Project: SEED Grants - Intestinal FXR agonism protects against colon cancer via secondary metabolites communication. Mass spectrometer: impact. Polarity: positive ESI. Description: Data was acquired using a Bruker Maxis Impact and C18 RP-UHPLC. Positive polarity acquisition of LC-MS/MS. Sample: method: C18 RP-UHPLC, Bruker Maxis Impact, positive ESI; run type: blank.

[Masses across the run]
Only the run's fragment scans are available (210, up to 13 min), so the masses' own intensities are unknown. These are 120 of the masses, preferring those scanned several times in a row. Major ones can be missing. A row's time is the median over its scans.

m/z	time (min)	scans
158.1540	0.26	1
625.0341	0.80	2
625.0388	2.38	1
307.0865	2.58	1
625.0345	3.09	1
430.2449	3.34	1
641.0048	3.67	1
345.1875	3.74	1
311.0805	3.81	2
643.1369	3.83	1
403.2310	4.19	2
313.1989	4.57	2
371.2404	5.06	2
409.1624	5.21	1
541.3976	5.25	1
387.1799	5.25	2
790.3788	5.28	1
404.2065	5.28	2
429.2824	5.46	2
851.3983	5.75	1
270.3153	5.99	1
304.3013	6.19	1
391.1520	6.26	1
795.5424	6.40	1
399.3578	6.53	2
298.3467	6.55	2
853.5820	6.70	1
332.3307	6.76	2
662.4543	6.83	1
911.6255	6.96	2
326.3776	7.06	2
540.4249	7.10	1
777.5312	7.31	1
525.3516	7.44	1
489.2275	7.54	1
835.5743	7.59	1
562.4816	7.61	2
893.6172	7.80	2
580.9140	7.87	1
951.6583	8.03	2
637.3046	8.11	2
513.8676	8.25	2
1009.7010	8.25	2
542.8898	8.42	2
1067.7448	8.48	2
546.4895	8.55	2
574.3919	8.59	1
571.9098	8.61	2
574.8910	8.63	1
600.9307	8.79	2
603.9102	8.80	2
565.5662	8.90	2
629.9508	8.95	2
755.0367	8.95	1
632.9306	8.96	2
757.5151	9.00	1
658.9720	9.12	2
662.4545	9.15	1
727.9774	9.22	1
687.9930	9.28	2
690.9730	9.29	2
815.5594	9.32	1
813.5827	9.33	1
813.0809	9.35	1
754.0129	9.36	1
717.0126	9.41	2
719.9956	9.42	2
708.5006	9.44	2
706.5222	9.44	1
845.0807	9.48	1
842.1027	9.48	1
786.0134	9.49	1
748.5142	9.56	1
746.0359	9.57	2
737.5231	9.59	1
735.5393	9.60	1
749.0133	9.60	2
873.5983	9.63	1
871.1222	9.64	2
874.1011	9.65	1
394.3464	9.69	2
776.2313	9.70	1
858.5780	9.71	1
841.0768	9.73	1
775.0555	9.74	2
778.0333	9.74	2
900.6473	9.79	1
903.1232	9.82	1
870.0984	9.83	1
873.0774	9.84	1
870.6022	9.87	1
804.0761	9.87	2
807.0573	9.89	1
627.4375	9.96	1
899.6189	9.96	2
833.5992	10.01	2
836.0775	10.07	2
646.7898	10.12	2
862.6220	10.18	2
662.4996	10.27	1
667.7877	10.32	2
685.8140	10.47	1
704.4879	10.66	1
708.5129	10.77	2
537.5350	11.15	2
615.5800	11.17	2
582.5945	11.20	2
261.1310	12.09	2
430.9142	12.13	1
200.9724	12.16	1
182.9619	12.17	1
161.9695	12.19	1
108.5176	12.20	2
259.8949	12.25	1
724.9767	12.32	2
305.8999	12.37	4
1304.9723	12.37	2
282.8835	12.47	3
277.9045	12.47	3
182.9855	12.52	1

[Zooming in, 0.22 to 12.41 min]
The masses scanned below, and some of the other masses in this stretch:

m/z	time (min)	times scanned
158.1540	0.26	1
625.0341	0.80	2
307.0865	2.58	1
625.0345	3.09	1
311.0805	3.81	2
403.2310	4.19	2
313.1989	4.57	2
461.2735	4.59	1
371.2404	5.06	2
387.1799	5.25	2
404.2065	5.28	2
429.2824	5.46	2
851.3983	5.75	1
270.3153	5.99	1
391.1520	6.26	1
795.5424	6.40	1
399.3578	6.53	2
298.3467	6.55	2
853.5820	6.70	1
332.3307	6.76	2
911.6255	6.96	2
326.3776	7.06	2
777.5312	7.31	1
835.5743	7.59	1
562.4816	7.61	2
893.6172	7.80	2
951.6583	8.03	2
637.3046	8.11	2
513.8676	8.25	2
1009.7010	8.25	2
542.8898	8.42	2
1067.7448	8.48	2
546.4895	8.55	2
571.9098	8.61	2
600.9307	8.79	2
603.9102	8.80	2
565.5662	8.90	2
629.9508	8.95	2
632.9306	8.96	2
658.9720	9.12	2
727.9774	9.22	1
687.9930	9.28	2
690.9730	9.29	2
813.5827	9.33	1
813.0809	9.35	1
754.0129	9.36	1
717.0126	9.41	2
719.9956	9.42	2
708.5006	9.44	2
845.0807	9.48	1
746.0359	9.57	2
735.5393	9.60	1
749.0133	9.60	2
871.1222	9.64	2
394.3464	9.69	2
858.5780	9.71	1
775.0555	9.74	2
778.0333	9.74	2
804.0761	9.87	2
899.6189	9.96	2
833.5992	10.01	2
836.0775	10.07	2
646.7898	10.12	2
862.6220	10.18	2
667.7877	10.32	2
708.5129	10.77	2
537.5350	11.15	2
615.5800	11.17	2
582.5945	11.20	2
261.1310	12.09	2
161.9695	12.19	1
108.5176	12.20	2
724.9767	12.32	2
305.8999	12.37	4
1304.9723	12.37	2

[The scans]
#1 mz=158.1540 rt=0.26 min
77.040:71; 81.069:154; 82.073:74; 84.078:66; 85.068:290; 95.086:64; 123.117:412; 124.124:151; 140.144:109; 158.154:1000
Tentative composition C9H20NO+. This spectrum alone may not be enough to confirm it.

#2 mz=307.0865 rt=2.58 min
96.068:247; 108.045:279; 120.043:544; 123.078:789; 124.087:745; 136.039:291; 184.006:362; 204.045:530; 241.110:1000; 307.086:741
Ion formula C13H15N4O3S+; adduct and structure open. Likely class: Benzene and substituted derivatives.
Fragment ions:
108.045 C6H6NO+ loss of C7H9N3O2S
120.043 C7H6NO+ loss of C6H9N3O2S
123.078 C6H9N3+•
124.087 C6H10N3+ loss of C7H5NO3S
136.039 C7H6NO2+ loss of C6H9N3OS
184.006 C7H6NO3S+ loss of C6H9N3
307.086 C13H15N4O3S+ (precursor)

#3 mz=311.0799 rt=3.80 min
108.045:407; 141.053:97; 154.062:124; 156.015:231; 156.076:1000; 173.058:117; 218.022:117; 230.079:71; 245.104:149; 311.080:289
Likely Sulfadimethoxine, COc1cc(NS(=O)(=O)c2ccc(N)cc2)nc(OC)n1 (C12H14N4O4S, [M+H]+).
Fragment ions:
154.062 C8H10O3+•
156.076 C6H10N3O2+ loss of C6H5NO2S
173.058 C9H7N3O+•
218.022 C6H8N3O4S+ loss of C6H7N
245.104 C12H13N4O2+ loss of H2O2S
311.080 C12H15N4O4S+ (precursor)
Structure candidates for C12H14N4O4S [M+H]+, most likely first:
Sulfadimethoxine, COc1cc(NS(=O)(=O)c2ccc(N)cc2)nc(OC)n1 (0.76)
sulphamoprine, COc1cc(OC)nc(NS(=O)(=O)c2ccc(N)cc2)n1 (0.09)
Sulfadoxine, COc1ncnc(NS(=O)(=O)c2ccc(N)cc2)c1OC (0.05)
not listed (0.10)

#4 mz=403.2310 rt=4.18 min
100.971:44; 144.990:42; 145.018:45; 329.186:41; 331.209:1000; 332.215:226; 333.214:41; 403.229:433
Likely formula C18H36O8 ([M+Na]+, ion C18H36NaO8+). This scan alone may not settle the call.
Structure candidates for C18H36O8 [M+Na]+, most likely first:
CC(O)COC(C)COC(C)COC(C)COC(C)COCCC(=O)O (0.23)
CCC(C)COCCOCCOCCOCCOCCOCCC(=O)O (0.09)
not listed (0.68)

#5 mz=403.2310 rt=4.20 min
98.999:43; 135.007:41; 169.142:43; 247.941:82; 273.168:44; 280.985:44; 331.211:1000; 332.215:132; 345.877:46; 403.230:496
Likely formula C18H36O8 ([M+Na]+, ion C18H36NaO8+). This scan alone may not settle the call.
Fragment ions:
273.168 C14H25O5+
331.211 C17H31O6+
403.230 C18H36NaO8+ (precursor)
Structure candidates for C18H36O8 [M+Na]+, most likely first:
CC(O)COC(C)COC(C)COC(C)COC(C)COCCC(=O)O (0.23)
CCC(C)COCCOCCOCCOCCOCCOCCC(=O)O (0.09)
not listed (0.68)

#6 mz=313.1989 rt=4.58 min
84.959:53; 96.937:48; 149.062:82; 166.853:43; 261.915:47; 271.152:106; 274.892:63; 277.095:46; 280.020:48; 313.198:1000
Tentative composition C15H30NaO5+. This scan alone may not settle the call.

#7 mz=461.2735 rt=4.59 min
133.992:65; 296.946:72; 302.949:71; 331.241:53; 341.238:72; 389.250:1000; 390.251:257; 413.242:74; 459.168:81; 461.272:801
Tentative composition C21H42NaO9+. This scan alone may not settle the call.
Fragment ions:
389.250 C18H38NaO7+ loss of C3H4O2
461.272 C21H42NaO9+ (precursor)
Structure candidates for C21H42O9 [M+Na]+, most likely first:
CC(O)COC(C)COC(C)COC(C)COC(C)COC(C)COCCC(=O)O (0.17)
CC(O)COC(C)COC(C)COC(C)COC(C)COC(C)COC(C)C(=O)O (in silico) (0.08)
not listed (0.75)

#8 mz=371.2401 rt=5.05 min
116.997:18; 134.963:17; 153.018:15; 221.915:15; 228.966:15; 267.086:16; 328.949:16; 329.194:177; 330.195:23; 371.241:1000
Likely formula C18H36O6 ([M+Na]+, ion C18H36NaO6+). This scan alone may not settle the call.
Fragment ions:
329.194 C15H30NaO6+ loss of C3H6
371.241 C18H36NaO6+ (precursor)

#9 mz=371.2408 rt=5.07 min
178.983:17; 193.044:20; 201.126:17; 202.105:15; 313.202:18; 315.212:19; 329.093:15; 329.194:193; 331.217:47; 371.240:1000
Likely formula C18H36O6 ([M+Na]+, ion C18H36NaO6+). This scan alone may not settle the call.
Fragment ions:
201.126 C14H17O+
329.194 C15H30NaO6+ loss of C3H6
371.240 C18H36NaO6+ (precursor)

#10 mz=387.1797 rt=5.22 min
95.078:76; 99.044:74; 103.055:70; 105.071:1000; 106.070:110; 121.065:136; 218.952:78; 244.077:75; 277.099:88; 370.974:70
Likely formula C22H26O6 ([M+H]+, ion C22H27O6+).
Fragment ions:
99.044 C5H7O2+
103.055 C8H7+
105.071 C8H9+
121.065 C8H9O+
Structure candidates for C22H26O6 [M+H]+, most likely first:
Cc1ccc(C2OC3COC(c4ccc(C)cc4)OC3C(C(O)CO)O2)cc1 (0.44)
Cc1ccc(C2OC3COC(c4ccccc4C)OC3C(C(O)CO)O2)cc1 (0.10)
Cc1cccc(C2OC3COC(c4cccc(C)c4)OC3C(C(O)CO)O2)c1 (0.03)
not listed (0.43)

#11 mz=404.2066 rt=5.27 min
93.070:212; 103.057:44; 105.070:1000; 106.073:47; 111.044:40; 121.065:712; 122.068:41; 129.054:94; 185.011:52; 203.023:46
Appears at about the same time as scan 10, and the two masses fit one molecule, C22H26O6, as [M+H]+ there and [M+NH4]+ here. So this ion is probably C22H30NO6+.
Fragment ions:
93.070 C7H9+
105.070 C8H9+
111.044 C6H7O2+
121.065 C8H9O+
129.054 C6H9O3+
Structure candidates for C22H26O6 [M+NH4]+, most likely first:
Cc1ccc(C2OC3COC(c4ccc(C)cc4)OC3C(C(O)CO)O2)cc1 (0.46)
Cc1ccc(C2OCC(C(O)C(O)C3COC(c4ccc(C)cc4)O3)O2)cc1 (0.08)
Cc1ccccc1C1OC2COC(c3ccccc3C)OC2C(C(O)CO)O1 (0.05)
Cc1ccc(C2OCC(C3OC(c4ccc(C)cc4)OC3C(O)CO)O2)cc1 (0.05)
not listed (0.36)

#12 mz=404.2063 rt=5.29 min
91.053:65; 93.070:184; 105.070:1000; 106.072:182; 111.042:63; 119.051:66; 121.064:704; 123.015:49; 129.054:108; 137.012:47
Elutes with scan 10, and the two masses fit one molecule, C22H26O6, as [M+H]+ there and [M+NH4]+ here. The ion is then C22H30NO6+.
Fragment ions:
91.053 C7H7+
93.070 C7H9+
105.070 C8H9+
129.054 C6H9O3+

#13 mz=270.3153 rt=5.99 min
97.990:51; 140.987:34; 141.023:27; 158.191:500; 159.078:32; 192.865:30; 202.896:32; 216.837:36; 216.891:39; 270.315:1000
Ion formula C18H40N+; adduct and structure open.
Fragment ions:
158.191 C10H24N+ loss of C8H16
270.315 C18H40N+ (precursor)

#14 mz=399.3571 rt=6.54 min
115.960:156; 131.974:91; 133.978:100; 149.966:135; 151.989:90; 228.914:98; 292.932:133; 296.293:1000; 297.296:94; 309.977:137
Likely formula C23H46N2O3 ([M+H]+, ion C23H47N2O3+).
Fragment ions:
296.293 C19H38NO+ loss of C4H9NO2
Structure candidates for C23H46N2O3 [M+H]+, most likely first:
pendecamaine, CCCCCCCCCCCCCCCC(=O)NCCC[N+](C)(C)CC(=O)[O-] (0.46)
not listed (0.54)

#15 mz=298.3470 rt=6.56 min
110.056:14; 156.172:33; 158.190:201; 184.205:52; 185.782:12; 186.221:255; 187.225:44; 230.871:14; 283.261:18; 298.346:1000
Ion formula C20H44N+; adduct and structure open. This scan alone may not settle the call.
Fragment ions:
158.190 C10H24N+ loss of C10H20
184.205 C12H26N+ loss of C8H18
186.221 C12H28N+ loss of C8H16
298.346 C20H44N+ (precursor)

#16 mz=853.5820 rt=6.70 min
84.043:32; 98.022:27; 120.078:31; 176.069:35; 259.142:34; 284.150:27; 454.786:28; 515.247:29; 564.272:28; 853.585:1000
Tentative composition C42H86NaO15+. Another ion of the same compound would help confirm this.

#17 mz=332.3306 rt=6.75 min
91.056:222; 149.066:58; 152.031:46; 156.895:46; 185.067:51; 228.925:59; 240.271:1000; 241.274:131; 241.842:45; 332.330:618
Ion formula C23H42N+; adduct and structure open. This scan alone may not settle the call.

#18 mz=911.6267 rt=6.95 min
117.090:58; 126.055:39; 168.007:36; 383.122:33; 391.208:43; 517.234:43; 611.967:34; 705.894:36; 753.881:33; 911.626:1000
Tentative composition C45H92NaO16+. Another ion of the same compound would help confirm this.

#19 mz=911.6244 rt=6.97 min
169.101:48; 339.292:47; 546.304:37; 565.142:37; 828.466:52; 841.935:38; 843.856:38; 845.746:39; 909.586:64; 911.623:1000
Tentative composition C45H92NaO16+. Another ion of the same compound would help confirm this.

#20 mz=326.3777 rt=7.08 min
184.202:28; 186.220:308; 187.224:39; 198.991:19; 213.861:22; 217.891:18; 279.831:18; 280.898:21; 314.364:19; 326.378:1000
Tentative composition C22H48N+.

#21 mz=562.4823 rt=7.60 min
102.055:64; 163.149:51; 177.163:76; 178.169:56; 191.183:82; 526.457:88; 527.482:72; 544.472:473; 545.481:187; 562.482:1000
Ion formula C35H64NO4+; adduct and structure open.
Fragment ions:
102.055 C4H8NO2+
177.163 C13H21+
544.472 C35H62NO3+ loss of H2O
545.481 C35H63NO3+•
562.482 C35H64NO4+ (precursor)

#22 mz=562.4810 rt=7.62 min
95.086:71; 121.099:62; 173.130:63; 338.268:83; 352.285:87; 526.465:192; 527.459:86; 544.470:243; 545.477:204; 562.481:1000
Tentative composition C35H64NO4+.

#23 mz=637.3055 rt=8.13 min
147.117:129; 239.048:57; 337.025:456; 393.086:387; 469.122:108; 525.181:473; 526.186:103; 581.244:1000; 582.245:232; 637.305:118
Tentative composition C33H51O8P2+.
Fragment ions:
147.117 C11H15+
337.025 C18H10O5P+
393.086 C15H23O8P2+
525.181 C25H35O8P2+ loss of C8H16
581.244 C29H43O8P2+ loss of C4H8
637.305 C33H51O8P2+ (precursor)
Structure candidates for C33H50O8P2 [M+H]+, most likely first:
CC(C)(C)c1ccc(OP2(=O)OCC3(CO2)COP(=O)(Oc2ccc(C(C)(C)C)cc2C(C)(C)C)OC3)c(C(C)(C)C)c1 (0.47)
not listed (0.53)

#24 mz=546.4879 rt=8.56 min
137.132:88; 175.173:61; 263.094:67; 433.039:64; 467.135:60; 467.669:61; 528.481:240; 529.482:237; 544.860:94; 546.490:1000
Tentative composition C35H64NO3+.

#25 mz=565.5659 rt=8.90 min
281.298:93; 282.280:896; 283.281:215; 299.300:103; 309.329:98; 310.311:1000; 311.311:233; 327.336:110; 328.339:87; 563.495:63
Likely N-[2-(hexadecanoylamino)ethyl]octadecanamide, CCCCCCCCCCCCCCCCCC(=O)NCCNC(=O)CCCCCCCCCCCCCCC or a close isomer (C36H72N2O2, [M+H]+). This scan alone may not settle the call.
Fragment ions:
282.280 C18H36NO+
310.311 C20H40NO+
327.336 C20H43N2O+

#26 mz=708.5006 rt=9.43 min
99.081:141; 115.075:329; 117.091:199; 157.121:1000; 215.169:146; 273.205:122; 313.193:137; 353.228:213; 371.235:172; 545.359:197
Fragments with one fitting formula: 117.091 C6H13O2+, 115.075 C6H11O2+.

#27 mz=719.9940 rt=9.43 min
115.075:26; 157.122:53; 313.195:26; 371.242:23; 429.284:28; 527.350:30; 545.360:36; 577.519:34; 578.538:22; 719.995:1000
Fragments with one fitting formula: 157.122 C9H17O2+, 115.075 C6H11O2+.

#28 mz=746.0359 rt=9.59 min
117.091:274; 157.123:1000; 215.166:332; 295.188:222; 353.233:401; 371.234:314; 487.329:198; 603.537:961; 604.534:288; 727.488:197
Fragments with one fitting formula: 157.123 C9H17O2+, 117.091 C6H13O2+.

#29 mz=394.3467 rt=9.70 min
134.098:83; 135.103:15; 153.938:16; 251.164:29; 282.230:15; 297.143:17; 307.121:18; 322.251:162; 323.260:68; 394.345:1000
Likely DODPA, CC(C)(C)CC(C)(C)c1ccc(Nc2ccc(C(C)(C)CC(C)(C)C)cc2)cc1 or a close isomer (C28H43N, [M+H]+). This scan alone may not settle the call.
Fragment ions:
322.251 C23H32N+ loss of C5H12
323.260 C23H33N+•
394.345 C28H44N+ (precursor)
Structure candidates for C28H43N [M+H]+, most likely first:
DODPA, CC(C)(C)CC(C)(C)c1ccc(Nc2ccc(C(C)(C)CC(C)(C)C)cc2)cc1 (0.43)
CCCCCC(C)(C)c1ccc(Nc2ccc(C(C)(C)CCCCC)cc2)cc1 (0.09)
CCCC(C)C(C)(C)c1ccc(Nc2ccc(C(C)(C)C(C)CCC)cc2)cc1 (0.03)
not listed (0.45)

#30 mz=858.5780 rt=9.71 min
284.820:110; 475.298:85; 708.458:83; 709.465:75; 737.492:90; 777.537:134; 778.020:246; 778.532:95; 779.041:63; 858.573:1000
Not annotated.

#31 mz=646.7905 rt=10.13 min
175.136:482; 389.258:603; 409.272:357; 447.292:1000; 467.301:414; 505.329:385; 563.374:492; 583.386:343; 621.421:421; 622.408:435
Unknown.

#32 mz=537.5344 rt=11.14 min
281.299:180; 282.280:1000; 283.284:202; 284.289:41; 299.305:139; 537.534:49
Likely formula C34H68N2O2 ([M+H]+, ion C34H69N2O2+). This scan alone may not settle the call.
Fragment ions:
282.280 C18H36NO+
299.305 C18H39N2O+
537.534 C34H69N2O2+ (precursor)
Structure candidates for C34H68N2O2 [M+H]+, most likely first:
N-[2-(hexadecanoylamino)ethyl]hexadecanamide, CCCCCCCCCCCCCCCC(=O)NCCNC(=O)CCCCCCCCCCCCCCC (0.45)
not listed (0.55)

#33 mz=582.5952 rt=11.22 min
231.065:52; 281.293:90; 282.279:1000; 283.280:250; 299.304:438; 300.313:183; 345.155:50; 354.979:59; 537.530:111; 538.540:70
[M+NH4]+ of C36H72N2O2; a weak lead is N-[2-(hexadecanoylamino)ethyl]octadecanamide, CCCCCCCCCCCCCCCCCC(=O)NCCNC(=O)CCCCCCCCCCCCCCC or something close to it.
Fragment ions:
282.279 C18H36NO+
299.304 C18H39N2O+

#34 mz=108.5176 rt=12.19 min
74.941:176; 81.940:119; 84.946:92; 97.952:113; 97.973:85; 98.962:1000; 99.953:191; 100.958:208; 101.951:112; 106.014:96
Reads as inorganic or metal-containing ion.

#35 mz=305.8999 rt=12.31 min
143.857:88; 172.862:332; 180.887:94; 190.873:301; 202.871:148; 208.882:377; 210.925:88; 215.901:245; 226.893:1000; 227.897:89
Reads as inorganic or metal-containing ion.

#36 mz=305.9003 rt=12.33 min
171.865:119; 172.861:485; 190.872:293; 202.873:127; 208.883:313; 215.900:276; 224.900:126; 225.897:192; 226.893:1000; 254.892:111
Reads as inorganic or metal-containing ion.

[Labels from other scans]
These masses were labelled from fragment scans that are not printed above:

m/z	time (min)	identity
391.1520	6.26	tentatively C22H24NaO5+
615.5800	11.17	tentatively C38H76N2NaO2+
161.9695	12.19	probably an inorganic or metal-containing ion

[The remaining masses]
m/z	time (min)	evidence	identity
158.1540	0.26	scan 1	tentatively C9H20NO+
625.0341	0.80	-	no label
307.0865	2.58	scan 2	C13H15N4O3S+
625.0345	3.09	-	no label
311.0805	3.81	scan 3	likely Sulfadimethoxine, C12H14N4O4S [M+H]+, often an added standard
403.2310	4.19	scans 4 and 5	probably C18H36O8 [M+Na]+
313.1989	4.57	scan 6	tentatively C15H30NaO5+
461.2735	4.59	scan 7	tentatively C21H42NaO9+
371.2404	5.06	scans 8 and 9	probably C18H36O6 [M+Na]+
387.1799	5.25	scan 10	probably C22H26O6 [M+H]+
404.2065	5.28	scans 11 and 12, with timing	probably [M+NH4]+ of the molecule that gives 387.1799 (C22H26O6)
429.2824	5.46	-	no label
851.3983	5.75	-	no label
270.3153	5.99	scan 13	C18H40N+
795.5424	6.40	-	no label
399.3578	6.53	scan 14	probably C23H46N2O3 [M+H]+
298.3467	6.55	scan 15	probably C20H44N+
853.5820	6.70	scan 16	tentatively C42H86NaO15+
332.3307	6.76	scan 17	probably C23H42N+
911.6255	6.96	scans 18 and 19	tentatively C45H92NaO16+
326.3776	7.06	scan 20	tentatively C22H48N+
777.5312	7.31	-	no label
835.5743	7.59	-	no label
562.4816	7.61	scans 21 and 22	C35H64NO4+
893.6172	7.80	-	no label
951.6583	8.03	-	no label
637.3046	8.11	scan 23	tentatively C33H51O8P2+
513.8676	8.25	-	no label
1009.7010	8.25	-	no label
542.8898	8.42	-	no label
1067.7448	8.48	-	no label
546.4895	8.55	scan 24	tentatively C35H64NO3+
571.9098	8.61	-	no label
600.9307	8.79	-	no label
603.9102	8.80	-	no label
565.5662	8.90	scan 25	likely N-[2-(hexadecanoylamino)ethyl]octadecanamide or an isomer, C36H72N2O2 [M+H]+, usually a lab contaminant
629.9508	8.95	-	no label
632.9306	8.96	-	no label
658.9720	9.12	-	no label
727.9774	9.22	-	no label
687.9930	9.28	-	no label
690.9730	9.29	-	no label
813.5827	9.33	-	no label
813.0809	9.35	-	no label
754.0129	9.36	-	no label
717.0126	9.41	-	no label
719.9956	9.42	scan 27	no label
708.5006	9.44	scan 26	no label
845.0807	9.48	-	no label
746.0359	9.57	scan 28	no label
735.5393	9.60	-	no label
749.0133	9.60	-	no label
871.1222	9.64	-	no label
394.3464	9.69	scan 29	likely DODPA or an isomer, C28H43N [M+H]+, usually a lab contaminant
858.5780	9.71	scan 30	no label
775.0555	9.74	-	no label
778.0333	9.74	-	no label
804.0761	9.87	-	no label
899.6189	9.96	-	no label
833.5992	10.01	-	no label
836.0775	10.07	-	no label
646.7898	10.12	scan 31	no label
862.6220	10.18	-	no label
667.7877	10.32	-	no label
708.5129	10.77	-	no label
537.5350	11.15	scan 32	probably C34H68N2O2 [M+H]+
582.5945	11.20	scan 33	tentatively N-[2-(hexadecanoylamino)ethyl]octadecanamide or an isomer, C36H72N2O2 [M+NH4]+, usually a lab contaminant
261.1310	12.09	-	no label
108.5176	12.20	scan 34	probably an inorganic or metal-containing ion
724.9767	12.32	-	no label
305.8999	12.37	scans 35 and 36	probably an inorganic or metal-containing ion
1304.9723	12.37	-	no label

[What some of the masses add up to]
- At 5.25 min, 2 masses probably come from one molecule, C22H26O6: 387.1799 [M+H]+ and 404.2065 [M+NH4]+.